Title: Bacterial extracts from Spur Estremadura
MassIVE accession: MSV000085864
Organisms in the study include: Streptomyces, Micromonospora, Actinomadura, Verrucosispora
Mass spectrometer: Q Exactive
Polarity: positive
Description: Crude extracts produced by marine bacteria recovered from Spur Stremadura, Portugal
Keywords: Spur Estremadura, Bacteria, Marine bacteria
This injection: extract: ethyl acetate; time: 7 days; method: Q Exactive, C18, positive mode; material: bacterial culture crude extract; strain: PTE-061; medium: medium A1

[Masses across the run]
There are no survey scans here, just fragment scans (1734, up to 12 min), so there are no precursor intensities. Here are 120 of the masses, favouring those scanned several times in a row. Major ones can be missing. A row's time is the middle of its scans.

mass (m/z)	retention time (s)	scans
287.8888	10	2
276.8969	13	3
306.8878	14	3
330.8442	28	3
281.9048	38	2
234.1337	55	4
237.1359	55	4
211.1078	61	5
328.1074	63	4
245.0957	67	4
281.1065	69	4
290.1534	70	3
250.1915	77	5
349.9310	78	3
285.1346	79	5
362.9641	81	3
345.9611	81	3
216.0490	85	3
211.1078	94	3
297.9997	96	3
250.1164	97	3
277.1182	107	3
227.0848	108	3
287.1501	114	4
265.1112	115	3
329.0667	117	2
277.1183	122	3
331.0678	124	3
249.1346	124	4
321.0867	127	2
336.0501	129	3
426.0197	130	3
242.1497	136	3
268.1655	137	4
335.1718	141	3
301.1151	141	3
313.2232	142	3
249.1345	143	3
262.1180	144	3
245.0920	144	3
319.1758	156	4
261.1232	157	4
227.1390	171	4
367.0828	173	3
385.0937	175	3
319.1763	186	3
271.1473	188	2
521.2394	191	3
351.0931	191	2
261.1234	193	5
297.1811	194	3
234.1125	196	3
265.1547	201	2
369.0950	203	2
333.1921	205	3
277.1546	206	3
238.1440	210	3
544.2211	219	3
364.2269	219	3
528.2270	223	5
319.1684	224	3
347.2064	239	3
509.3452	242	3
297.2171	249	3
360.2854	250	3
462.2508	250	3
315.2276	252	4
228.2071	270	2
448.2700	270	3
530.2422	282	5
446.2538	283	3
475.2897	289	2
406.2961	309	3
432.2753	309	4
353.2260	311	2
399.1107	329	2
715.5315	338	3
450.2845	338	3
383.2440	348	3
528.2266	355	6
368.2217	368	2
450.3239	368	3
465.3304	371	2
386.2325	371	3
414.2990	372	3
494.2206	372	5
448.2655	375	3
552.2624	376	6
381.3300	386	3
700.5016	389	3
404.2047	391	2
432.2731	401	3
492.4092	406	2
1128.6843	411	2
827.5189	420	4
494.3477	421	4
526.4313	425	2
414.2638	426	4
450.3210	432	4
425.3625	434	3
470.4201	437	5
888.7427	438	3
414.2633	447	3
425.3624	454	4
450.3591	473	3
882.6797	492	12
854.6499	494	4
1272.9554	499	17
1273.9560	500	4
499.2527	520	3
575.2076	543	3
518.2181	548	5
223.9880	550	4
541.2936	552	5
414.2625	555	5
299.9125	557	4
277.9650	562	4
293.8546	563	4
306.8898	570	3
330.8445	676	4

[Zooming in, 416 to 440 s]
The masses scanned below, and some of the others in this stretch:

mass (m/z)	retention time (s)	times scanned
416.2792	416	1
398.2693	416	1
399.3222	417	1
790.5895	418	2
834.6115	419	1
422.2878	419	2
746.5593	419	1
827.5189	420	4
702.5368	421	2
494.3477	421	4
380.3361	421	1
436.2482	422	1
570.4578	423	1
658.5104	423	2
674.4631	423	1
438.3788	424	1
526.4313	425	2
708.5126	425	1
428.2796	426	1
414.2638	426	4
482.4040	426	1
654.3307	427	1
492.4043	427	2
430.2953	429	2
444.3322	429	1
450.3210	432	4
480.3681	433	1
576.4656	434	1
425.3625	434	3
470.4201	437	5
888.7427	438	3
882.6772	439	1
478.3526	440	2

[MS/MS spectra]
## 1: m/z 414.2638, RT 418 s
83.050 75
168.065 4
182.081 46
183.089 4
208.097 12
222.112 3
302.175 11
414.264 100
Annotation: Ion formula C25H36NO4+; adduct and structure open.
Annotated peaks:
- 414.264: C25H36NO4+ precursor
- 302.175: C18H24NO3+ (loss of C7H12O)
- 222.112: C12H16NO3+ (loss of C13H20O)
- 208.097: C11H14NO3+
- 182.081: C9H12NO3+
- 168.065: C8H10NO3+
- 83.050: C5H7O+

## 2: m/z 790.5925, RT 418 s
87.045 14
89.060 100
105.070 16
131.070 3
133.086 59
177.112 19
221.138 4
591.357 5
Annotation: C39H84NO14+; most likely C39H80O14 as [M+NH4]+. No structure assigned. Likely class: Organooxygen compounds.
Annotated peaks:
- 591.357: C26H55O14+ (loss of C13H29N)
- 221.138: C10H21O5+
- 177.112: C8H17O4+
- 133.086: C6H13O3+
- 105.070: C8H9+
- 89.060: C4H9O2+
- 87.045: C4H7O2+

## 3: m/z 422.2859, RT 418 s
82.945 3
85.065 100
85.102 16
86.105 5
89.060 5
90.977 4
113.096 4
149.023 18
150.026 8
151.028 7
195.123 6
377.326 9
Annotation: Fragments with one fitting formula: 85.102 C6H13+, 85.065 C5H9O+.

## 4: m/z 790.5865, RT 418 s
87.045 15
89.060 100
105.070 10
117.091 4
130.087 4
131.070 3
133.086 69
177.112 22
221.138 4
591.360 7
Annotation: C39H84NO14+; most likely C39H80O14 as [M+NH4]+. No structure assigned.
Annotated peaks:
- 591.360: C26H55O14+ (loss of C13H29N)
- 177.112: C8H17O4+
- 133.086: C6H13O3+
- 105.070: C8H9+
- 89.060: C4H9O2+
- 87.045: C4H7O2+

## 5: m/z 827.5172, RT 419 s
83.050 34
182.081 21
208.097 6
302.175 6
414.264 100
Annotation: Tentative composition C50H71N2O8+. Likely class: Prenol lipids.
Annotated peaks:
- 414.264: C25H36NO4+
- 302.175: C18H24NO3+
- 208.097: C11H14NO3+
- 182.081: C9H12NO3+
- 83.050: C5H7O+

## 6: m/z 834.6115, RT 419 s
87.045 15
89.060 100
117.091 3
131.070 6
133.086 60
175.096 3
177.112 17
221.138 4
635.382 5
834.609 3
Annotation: [M+NH4]+ of C41H84O15; a weak lead is CCCCCCCCCCCCCOCCOCCOCCOCCOCCOCCOCCOCCOCCOCCOCCOCCOCCOCCO or something close to it. Likely class: Organooxygen compounds.
Annotated peaks:
- 834.609: C41H88NO15+ precursor
- 221.138: C10H21O5+
- 177.112: C8H17O4+
- 133.086: C6H13O3+
- 131.070: C6H11O3+
- 89.060: C4H9O2+
- 87.045: C4H7O2+
Chance of each structure for C41H84O15 [M+NH4]+:
- CCCCCCCCCCCCCOCCOCCOCCOCCOCCOCCOCCOCCOCCOCCOCCOCCOCCOCCO 0.37
- CC(C)CCCCCCCCCCOCCOCCOCCOCCOCCOCCOCCOCCOCCOCCOCCOCCOCCOCCO 0.05
- something else 0.58

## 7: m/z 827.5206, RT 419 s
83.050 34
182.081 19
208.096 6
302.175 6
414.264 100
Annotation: Tentative composition C50H71N2O8+. Likely class: Prenol lipids.
Annotated peaks:
- 414.264: C25H36NO4+
- 302.175: C18H24NO3+
- 208.096: C11H14NO3+
- 182.081: C9H12NO3+
- 83.050: C5H7O+

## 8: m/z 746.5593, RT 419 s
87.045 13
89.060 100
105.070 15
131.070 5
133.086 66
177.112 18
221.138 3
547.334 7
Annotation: Tentative composition C37H80NO13+.
Annotated peaks:
- 547.334: C24H51O13+ (loss of C13H29N)
- 177.112: C8H17O4+
- 133.086: C6H13O3+
- 131.070: C6H11O3+
- 105.070: C8H9+
- 89.060: C4H9O2+
- 87.045: C4H7O2+
Chance of each structure for C37H76O13 [M+NH4]+:
- CCCCCCCCCCCCCOCCOCCOCCOCCOCCOCCOCCOCCOCCOCCOCCOCCO 0.16
- CCCCCCCCCCCC(C)OCCOCCOCCOCCOCCOCCOCCOCCOCCOCCOCCOCCO (in silico) 0.06
- something else 0.78

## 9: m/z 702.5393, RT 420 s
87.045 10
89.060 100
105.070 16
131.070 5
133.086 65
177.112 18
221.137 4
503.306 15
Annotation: Tentative composition C35H76NO12+.
Annotated peaks:
- 503.306: C22H47O12+ (loss of C13H29N)
- 177.112: C8H17O4+
- 133.086: C6H13O3+
- 131.070: C6H11O3+
- 105.070: C8H9+
- 89.060: C4H9O2+
- 87.045: C4H7O2+
Chance of each structure for C35H72O12 [M+NH4]+:
- CCCCCCCCCCCCCOCCOCCOCCOCCOCCOCCOCCOCCOCCOCCOCCO 0.41
- something else 0.59

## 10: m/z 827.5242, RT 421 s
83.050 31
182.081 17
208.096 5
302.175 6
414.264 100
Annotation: Tentative composition C50H71N2O8+. Likely class: Prenol lipids.
Annotated peaks:
- 414.264: C25H36NO4+
- 302.175: C18H24NO3+
- 208.096: C11H14NO3+
- 182.081: C9H12NO3+
- 83.050: C5H7O+

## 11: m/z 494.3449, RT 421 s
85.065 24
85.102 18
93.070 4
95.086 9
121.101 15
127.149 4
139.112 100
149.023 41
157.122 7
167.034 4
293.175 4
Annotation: Ion formula C28H48NO6+; adduct and structure open.
Annotated peaks:
- 293.175: C17H25O4+
- 157.122: C9H17O2+
- 149.023: C8H5O3+
- 139.112: C9H15O+
- 121.101: C9H13+
- 95.086: C7H11+
- 93.070: C7H9+
- 85.102: C6H13+
- 85.065: C5H9O+

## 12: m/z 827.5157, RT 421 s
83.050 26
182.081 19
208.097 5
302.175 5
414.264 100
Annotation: Tentative composition C50H71N2O8+.
Annotated peaks:
- 414.264: C25H36NO4+
- 302.175: C18H24NO3+
- 208.097: C11H14NO3+
- 182.081: C9H12NO3+
- 83.050: C5H7O+

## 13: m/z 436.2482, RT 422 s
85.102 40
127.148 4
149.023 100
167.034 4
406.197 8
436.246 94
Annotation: Ranked ion formulas (unconfirmed): C27H34NO4+ 0.82. The first would be C27H33NO4 as [M+H]+. Under C27H34NO4+: assigned ions: 167.034 C8H7O4+, 149.023 C8H5O3+, 85.102 C6H13+.

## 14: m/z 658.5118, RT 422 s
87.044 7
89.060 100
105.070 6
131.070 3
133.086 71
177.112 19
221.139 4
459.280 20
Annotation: C33H72NO11+; most likely C33H68O11 as [M+NH4]+. No structure assigned.
Annotated peaks:
- 459.280: C20H43O11+ (loss of C13H29N)
- 177.112: C8H17O4+
- 133.086: C6H13O3+
- 105.070: C8H9+
- 89.060: C4H9O2+
- 87.044: C4H7O2+
Chance of each structure for C33H68O11 [M+NH4]+:
- C13-Alcohol-10-ethoxylate, CCCCCCCCCCCCCOCCOCCOCCOCCOCCOCCOCCOCCOCCOCCO 0.23
- CCCCCCCCCCCC(C)OCCOCCOCCOCCOCCOCCOCCOCCOCCOCCO 0.20
- CC(C)CCCCCCCCCCOCCOCCOCCOCCOCCOCCOCCOCCOCCOCCO 0.05
- something else 0.52

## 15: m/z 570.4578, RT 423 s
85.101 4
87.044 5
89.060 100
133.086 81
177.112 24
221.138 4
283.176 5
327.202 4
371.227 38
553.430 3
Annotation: C29H64NO9+; most likely C29H60O9 as [M+NH4]+. No structure assigned. Likely class: Organooxygen compounds.
Annotated peaks:
- 371.227: C16H35O9+ (loss of C13H29N)
- 327.202: C14H31O8+
- 283.176: C12H27O7+
- 177.112: C8H17O4+
- 133.086: C6H13O3+
- 89.060: C4H9O2+
- 87.044: C4H7O2+
- 85.101: C6H13+
Chance of each structure for C29H60O9 [M+NH4]+:
- CCCCCCCCCCCC(C)OCCOCCOCCOCCOCCOCCOCCOCCO 0.26
- CCCCCCCCCCCCCOCCOCCOCCOCCOCCOCCOCCOCCO 0.14
- CCCCCCCCCCC(CC)OCCOCCOCCOCCOCCOCCOCCOCCO (in silico) 0.04
- CCCCCCC(CCCCCC)OCCOCCOCCOCCOCCOCCOCCOCCO (in silico) 0.03
- something else 0.53

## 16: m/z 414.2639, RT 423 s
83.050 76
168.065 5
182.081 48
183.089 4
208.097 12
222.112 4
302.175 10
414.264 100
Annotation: Ion formula C25H36NO4+; adduct and structure open.
Annotated peaks:
- 414.264: C25H36NO4+ precursor
- 302.175: C18H24NO3+ (loss of C7H12O)
- 222.112: C12H16NO3+ (loss of C13H20O)
- 208.097: C11H14NO3+
- 182.081: C9H12NO3+
- 168.065: C8H10NO3+
- 83.050: C5H7O+

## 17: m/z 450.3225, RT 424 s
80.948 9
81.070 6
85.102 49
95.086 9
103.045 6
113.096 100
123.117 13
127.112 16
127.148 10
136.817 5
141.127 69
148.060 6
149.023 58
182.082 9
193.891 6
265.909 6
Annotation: C26H44NO5+; most likely C26H40O5 as [M+NH4]+. No structure assigned. Likely class: Benzene and substituted derivatives.
Annotated peaks:
- 182.082: C9H12NO3+
- 149.023: C8H5O3+
- 141.127: C9H17O+
- 127.148: C9H19+
- 127.112: C8H15O+
- 123.117: C9H15+
- 113.096: C7H13O+
- 95.086: C7H11+
- 85.102: C6H13+
- 81.070: C6H9+

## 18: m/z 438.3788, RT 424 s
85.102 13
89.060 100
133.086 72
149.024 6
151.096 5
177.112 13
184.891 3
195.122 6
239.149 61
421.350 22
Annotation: C23H52NO6+; most likely C23H48O6 as [M+NH4]+. No structure assigned.
Annotated peaks:
- 239.149: C10H23O6+ (loss of C13H29N)
- 195.122: C8H19O5+
- 151.096: C6H15O4+
- 85.102: C6H13+

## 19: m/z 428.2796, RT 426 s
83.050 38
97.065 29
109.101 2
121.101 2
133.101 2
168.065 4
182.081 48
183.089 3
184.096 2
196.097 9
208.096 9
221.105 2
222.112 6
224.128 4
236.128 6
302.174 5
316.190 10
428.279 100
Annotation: Ion formula C26H38NO4+; adduct and structure open. Likely class: Prenol lipids.
Annotated peaks:
- 428.279: C26H38NO4+ precursor
- 316.190: C19H26NO3+ (loss of C7H12O)
- 302.174: C18H24NO3+ (loss of C8H14O)
- 236.128: C13H18NO3+ (loss of C13H20O)
- 224.128: C12H18NO3+
- 222.112: C12H16NO3+
- 208.096: C11H14NO3+
- 196.097: C10H14NO3+
- 184.096: C9H14NO3+
- 182.081: C9H12NO3+
- 168.065: C8H10NO3+
- 133.101: C10H13+
- 121.101: C9H13+
- 109.101: C8H13+
- 97.065: C6H9O+
- 83.050: C5H7O+
Chance of each structure:
- COc1nc(CC=C(C)CC(C)=CC(C)=CC(C)C(O)C2(C)OC2C)c(C)c(O)c1OC as [M+H-H2O]+ 0.19
- CCC=C(C)C(=O)C(C)C=C(C)C=CCC(C)=CCc1[nH]c(OC)c(OC)c(=O)c1C as [M+H]+ (in silico) 0.03
- something else 0.78

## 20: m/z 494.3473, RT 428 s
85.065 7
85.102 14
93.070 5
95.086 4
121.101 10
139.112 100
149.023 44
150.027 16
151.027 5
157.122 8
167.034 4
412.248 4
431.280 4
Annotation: Ion formula C28H48NO6+; adduct and structure open.
Annotated peaks:
- 167.034: C8H7O4+
- 157.122: C9H17O2+
- 149.023: C8H5O3+
- 139.112: C9H15O+
- 121.101: C9H13+
- 93.070: C7H9+
- 85.102: C6H13+
- 85.065: C5H9O+

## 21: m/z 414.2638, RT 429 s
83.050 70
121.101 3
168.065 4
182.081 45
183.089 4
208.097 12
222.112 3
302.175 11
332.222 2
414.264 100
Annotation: [M+H]+ of C25H35NO4; a weak lead is 10-Ketone piericidin A, CC=C(C)C(=O)C(C)C=C(C)C=CCC(C)=CCc1[nH]c(OC)c(OC)c(=O)c1C or something close to it.
Annotated peaks:
- 414.264: C25H36NO4+ precursor
- 302.175: C18H24NO3+ (loss of C7H12O)
- 222.112: C12H16NO3+ (loss of C13H20O)
- 208.097: C11H14NO3+
- 182.081: C9H12NO3+
- 168.065: C8H10NO3+
- 83.050: C5H7O+
Chance of each structure:
- 10-Ketone piericidin A, CC=C(C)C(=O)C(C)C=C(C)C=CCC(C)=CCc1[nH]c(OC)c(OC)c(=O)c1C as [M+H]+ 0.43
- Piericidin C1, COc1nc(CC=C(C)CC=CC(C)=CC(C)C(O)C2(C)OC2C)c(C)c(O)c1OC as [M+H-H2O]+ 0.05
- something else 0.52

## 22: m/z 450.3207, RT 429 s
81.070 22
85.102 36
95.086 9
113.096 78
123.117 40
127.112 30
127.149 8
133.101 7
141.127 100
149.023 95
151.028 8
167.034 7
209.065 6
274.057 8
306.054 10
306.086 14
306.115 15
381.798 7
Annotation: C26H44NO5+; most likely C26H40O5 as [M+NH4]+. No structure assigned. Likely class: Benzene and substituted derivatives.
Annotated peaks:
- 167.034: C8H7O4+
- 149.023: C8H5O3+
- 141.127: C9H17O+
- 133.101: C10H13+
- 127.112: C8H15O+
- 123.117: C9H15+
- 113.096: C7H13O+
- 95.086: C7H11+
- 85.102: C6H13+
- 81.070: C6H9+

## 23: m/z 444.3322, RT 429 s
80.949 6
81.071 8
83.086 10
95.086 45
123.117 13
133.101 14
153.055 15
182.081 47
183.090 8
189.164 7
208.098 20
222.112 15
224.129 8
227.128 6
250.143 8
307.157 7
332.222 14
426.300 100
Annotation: Tentative composition C24H46NO6+.
Annotated peaks:
- 227.128: C12H19O4+
- 224.129: C12H18NO3+
- 222.112: C12H16NO3+
- 208.098: C11H14NO3+
- 189.164: C14H21+
- 182.081: C9H12NO3+
- 153.055: C8H9O3+
- 133.101: C10H13+
- 123.117: C9H15+
- 95.086: C7H11+
- 83.086: C6H11+
- 81.071: C6H9+

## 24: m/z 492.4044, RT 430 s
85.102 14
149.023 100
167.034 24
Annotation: C30H54NO4+; most likely C30H50O4 as [M+NH4]+. No structure assigned. Likely class: Benzene and substituted derivatives.
Annotated peaks:
- 167.034: C8H7O4+
- 149.023: C8H5O3+
- 85.102: C6H13+
Chance of each structure for C30H50O4 [M+NH4]+:
- Diundecyl phthalate, CCCCCCCCCCCOC(=O)c1ccccc1C(=O)OCCCCCCCCCCC 0.04
- bis(9-methyldecyl) benzene-1,4-dicarboxylate, CC(C)CCCCCCCCOC(=O)c1ccc(C(=O)OCCCCCCCCC(C)C)cc1 0.03
- CCCCCCCCCCCCOC(=O)c1ccc(C(=O)OCCCCCCCCCC)cc1 (in silico) 0.03
- something else 0.90

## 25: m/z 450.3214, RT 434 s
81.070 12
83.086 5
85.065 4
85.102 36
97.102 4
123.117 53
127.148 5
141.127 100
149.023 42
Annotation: Ion formula C26H44NO5+; adduct and structure open.
Annotated peaks:
- 149.023: C8H5O3+
- 141.127: C9H17O+
- 127.148: C9H19+
- 123.117: C9H15+
- 97.102: C7H13+
- 85.102: C6H13+
- 85.065: C5H9O+
- 83.086: C6H11+
- 81.070: C6H9+

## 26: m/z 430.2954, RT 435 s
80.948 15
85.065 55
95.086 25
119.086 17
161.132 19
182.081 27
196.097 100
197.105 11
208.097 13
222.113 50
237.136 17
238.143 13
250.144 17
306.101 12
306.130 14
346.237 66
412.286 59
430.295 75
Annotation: Ion formula C26H40NO4+; adduct and structure open. Likely class: Prenol lipids.
Annotated peaks:
- 430.295: C26H40NO4+ precursor
- 412.286: C26H38NO3+ (loss of H2O)
- 346.237: C21H32NO3+ (loss of C5H8O)
- 250.144: C14H20NO3+ (loss of C12H20O)
- 238.143: C13H20NO3+ (loss of C13H20O)
- 237.136: C13H19NO3+•
- 222.113: C12H16NO3+
- 208.097: C11H14NO3+
- 197.105: C10H15NO3+•
- 196.097: C10H14NO3+
- 182.081: C9H12NO3+
- 161.132: C12H17+
- 119.086: C9H11+
- 95.086: C7H11+
- 85.065: C5H9O+

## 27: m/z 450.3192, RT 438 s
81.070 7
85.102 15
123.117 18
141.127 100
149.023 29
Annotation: C26H44NO5+; most likely C26H40O5 as [M+NH4]+. No structure assigned. Likely class: Benzene and substituted derivatives.
Annotated peaks:
- 149.023: C8H5O3+
- 141.127: C9H17O+
- 123.117: C9H15+
- 85.102: C6H13+
- 81.070: C6H9+

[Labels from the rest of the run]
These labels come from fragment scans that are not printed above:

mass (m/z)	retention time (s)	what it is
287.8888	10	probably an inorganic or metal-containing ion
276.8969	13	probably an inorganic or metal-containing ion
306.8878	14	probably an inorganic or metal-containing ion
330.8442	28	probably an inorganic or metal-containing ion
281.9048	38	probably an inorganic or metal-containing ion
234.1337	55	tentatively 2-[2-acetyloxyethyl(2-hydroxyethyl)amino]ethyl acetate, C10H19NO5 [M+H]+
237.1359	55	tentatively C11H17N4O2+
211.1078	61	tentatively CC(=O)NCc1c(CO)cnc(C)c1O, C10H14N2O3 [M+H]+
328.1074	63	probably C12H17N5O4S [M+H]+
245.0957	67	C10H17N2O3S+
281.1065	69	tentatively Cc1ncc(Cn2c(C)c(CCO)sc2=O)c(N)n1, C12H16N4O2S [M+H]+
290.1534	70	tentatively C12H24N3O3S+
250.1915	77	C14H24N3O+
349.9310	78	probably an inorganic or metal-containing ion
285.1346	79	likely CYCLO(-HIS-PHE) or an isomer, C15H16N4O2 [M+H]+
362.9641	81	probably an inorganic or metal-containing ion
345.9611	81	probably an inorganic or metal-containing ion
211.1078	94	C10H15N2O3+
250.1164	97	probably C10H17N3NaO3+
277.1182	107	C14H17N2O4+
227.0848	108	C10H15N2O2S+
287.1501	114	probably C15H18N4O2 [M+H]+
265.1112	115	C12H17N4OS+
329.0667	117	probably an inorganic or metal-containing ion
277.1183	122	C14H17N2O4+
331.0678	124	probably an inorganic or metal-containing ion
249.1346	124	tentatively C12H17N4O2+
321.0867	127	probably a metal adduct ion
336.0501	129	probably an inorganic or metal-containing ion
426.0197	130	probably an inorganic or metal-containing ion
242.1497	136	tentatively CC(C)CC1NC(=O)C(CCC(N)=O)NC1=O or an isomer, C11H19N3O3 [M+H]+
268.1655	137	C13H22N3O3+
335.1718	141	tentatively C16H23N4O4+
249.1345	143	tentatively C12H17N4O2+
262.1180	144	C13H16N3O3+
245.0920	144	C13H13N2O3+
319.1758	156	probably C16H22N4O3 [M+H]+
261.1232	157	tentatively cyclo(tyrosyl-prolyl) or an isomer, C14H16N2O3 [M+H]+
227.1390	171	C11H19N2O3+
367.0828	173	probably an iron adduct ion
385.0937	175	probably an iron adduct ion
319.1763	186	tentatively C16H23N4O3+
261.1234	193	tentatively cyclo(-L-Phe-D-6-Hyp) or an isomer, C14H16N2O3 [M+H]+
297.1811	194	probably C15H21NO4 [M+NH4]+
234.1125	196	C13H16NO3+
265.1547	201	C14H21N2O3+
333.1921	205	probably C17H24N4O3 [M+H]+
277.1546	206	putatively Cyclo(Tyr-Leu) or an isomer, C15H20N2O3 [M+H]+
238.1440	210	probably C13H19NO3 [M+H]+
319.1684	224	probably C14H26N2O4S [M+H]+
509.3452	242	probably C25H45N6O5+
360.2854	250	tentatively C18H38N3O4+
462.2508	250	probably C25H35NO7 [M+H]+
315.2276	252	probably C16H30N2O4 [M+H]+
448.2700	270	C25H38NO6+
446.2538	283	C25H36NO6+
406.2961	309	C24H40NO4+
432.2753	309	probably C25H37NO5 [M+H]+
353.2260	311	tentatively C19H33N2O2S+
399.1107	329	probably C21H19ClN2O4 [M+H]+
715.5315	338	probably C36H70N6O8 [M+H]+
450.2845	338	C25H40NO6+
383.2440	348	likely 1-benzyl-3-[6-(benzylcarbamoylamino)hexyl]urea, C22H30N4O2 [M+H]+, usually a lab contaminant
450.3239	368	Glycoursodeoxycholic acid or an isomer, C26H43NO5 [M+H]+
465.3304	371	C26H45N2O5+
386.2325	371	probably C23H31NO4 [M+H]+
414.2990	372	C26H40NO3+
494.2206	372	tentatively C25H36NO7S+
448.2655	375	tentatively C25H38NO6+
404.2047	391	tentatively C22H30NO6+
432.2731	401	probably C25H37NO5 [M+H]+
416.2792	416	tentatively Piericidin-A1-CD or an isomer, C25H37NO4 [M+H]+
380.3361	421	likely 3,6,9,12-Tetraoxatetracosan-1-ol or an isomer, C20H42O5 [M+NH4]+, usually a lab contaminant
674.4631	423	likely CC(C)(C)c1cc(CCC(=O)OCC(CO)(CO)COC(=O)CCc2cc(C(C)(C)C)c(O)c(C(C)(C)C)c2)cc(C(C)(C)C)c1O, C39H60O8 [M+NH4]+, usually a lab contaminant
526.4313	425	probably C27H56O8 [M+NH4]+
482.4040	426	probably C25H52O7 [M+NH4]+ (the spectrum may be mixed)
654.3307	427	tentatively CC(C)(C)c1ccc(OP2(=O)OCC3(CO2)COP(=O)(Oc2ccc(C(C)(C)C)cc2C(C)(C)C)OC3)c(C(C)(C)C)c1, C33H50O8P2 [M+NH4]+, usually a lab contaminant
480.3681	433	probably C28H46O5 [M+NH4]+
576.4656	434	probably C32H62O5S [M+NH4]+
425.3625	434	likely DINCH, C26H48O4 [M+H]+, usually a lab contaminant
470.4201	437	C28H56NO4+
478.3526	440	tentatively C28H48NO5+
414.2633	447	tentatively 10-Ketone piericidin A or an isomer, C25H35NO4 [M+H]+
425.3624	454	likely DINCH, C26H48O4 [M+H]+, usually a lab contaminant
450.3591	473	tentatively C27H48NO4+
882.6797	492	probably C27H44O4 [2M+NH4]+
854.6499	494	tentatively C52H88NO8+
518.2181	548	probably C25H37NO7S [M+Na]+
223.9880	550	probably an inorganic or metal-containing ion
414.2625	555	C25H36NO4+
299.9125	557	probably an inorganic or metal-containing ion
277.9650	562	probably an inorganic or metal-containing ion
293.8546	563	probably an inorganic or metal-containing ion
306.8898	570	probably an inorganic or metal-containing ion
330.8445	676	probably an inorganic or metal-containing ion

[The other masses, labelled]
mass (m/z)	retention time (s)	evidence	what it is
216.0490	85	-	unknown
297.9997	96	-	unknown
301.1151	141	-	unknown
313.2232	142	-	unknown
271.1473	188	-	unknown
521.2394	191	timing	probably [2M+H]+ of the molecule that gives 261.1234 (tentatively cyclo(-L-Phe-D-6-Hyp) or an isomer)
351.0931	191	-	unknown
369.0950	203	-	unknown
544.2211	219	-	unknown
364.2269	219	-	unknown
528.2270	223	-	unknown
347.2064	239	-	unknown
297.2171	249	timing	probably [M+H-H2O]+ of the molecule that gives 315.2276 (C16H30N2O4)
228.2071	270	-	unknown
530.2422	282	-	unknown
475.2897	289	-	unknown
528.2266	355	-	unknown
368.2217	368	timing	probably [M+H-H2O]+ of the molecule that gives 386.2325 (C23H31NO4)
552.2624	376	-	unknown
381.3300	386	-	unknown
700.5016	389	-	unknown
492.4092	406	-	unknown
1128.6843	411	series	probably a PEG-type polymer or detergent, in a series 44.026 Da apart in neutral mass
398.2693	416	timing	probably [M+H-H2O]+ of the molecule that gives 416.2792 (tentatively Piericidin-A1-CD or an isomer)
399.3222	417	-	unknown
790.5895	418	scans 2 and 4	probably C39H80O14 [M+NH4]+
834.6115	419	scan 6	tentatively CCCCCCCCCCCCCOCCOCCOCCOCCOCCOCCOCCOCCOCCOCCOCCOCCOCCOCCO or an isomer, C41H84O15 [M+NH4]+, usually a lab contaminant
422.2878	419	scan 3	unknown
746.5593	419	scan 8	tentatively C37H80NO13+
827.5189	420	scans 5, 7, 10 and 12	tentatively C50H71N2O8+
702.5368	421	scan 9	tentatively C35H76NO12+
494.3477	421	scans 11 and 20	C28H48NO6+
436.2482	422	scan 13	unknown
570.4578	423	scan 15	probably C29H60O9 [M+NH4]+
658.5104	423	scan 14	probably C33H68O11 [M+NH4]+
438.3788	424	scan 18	probably C23H48O6 [M+NH4]+
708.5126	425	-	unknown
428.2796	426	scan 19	C26H38NO4+
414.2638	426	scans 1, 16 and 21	tentatively 10-Ketone piericidin A or an isomer, C25H35NO4 [M+H]+
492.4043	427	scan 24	probably C30H50O4 [M+NH4]+
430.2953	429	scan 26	C26H40NO4+
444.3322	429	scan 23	tentatively C24H46NO6+
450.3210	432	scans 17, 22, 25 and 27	probably C26H40O5 [M+NH4]+
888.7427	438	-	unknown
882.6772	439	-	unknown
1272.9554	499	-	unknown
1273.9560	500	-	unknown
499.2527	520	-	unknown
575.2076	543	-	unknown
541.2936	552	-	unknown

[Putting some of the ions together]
- At 193 s, 2 masses probably come from one molecule, tentatively cyclo(-L-Phe-D-6-Hyp) or an isomer (C14H16N2O3): 261.1234 [M+H]+ and 521.2394 [2M+H]+.
- At 252 s, 2 masses probably come from one molecule, C16H30N2O4: 315.2276 [M+H]+ and 297.2171 [M+H-H2O]+.
- At 371 s, 2 masses probably come from one molecule, C23H31NO4: 386.2325 [M+H]+ and 368.2217 [M+H-H2O]+.
- At 416 s, 2 masses probably come from one molecule, tentatively Piericidin-A1-CD or an isomer (C25H37NO4): 416.2792 [M+H]+ and 398.2693 [M+H-H2O]+.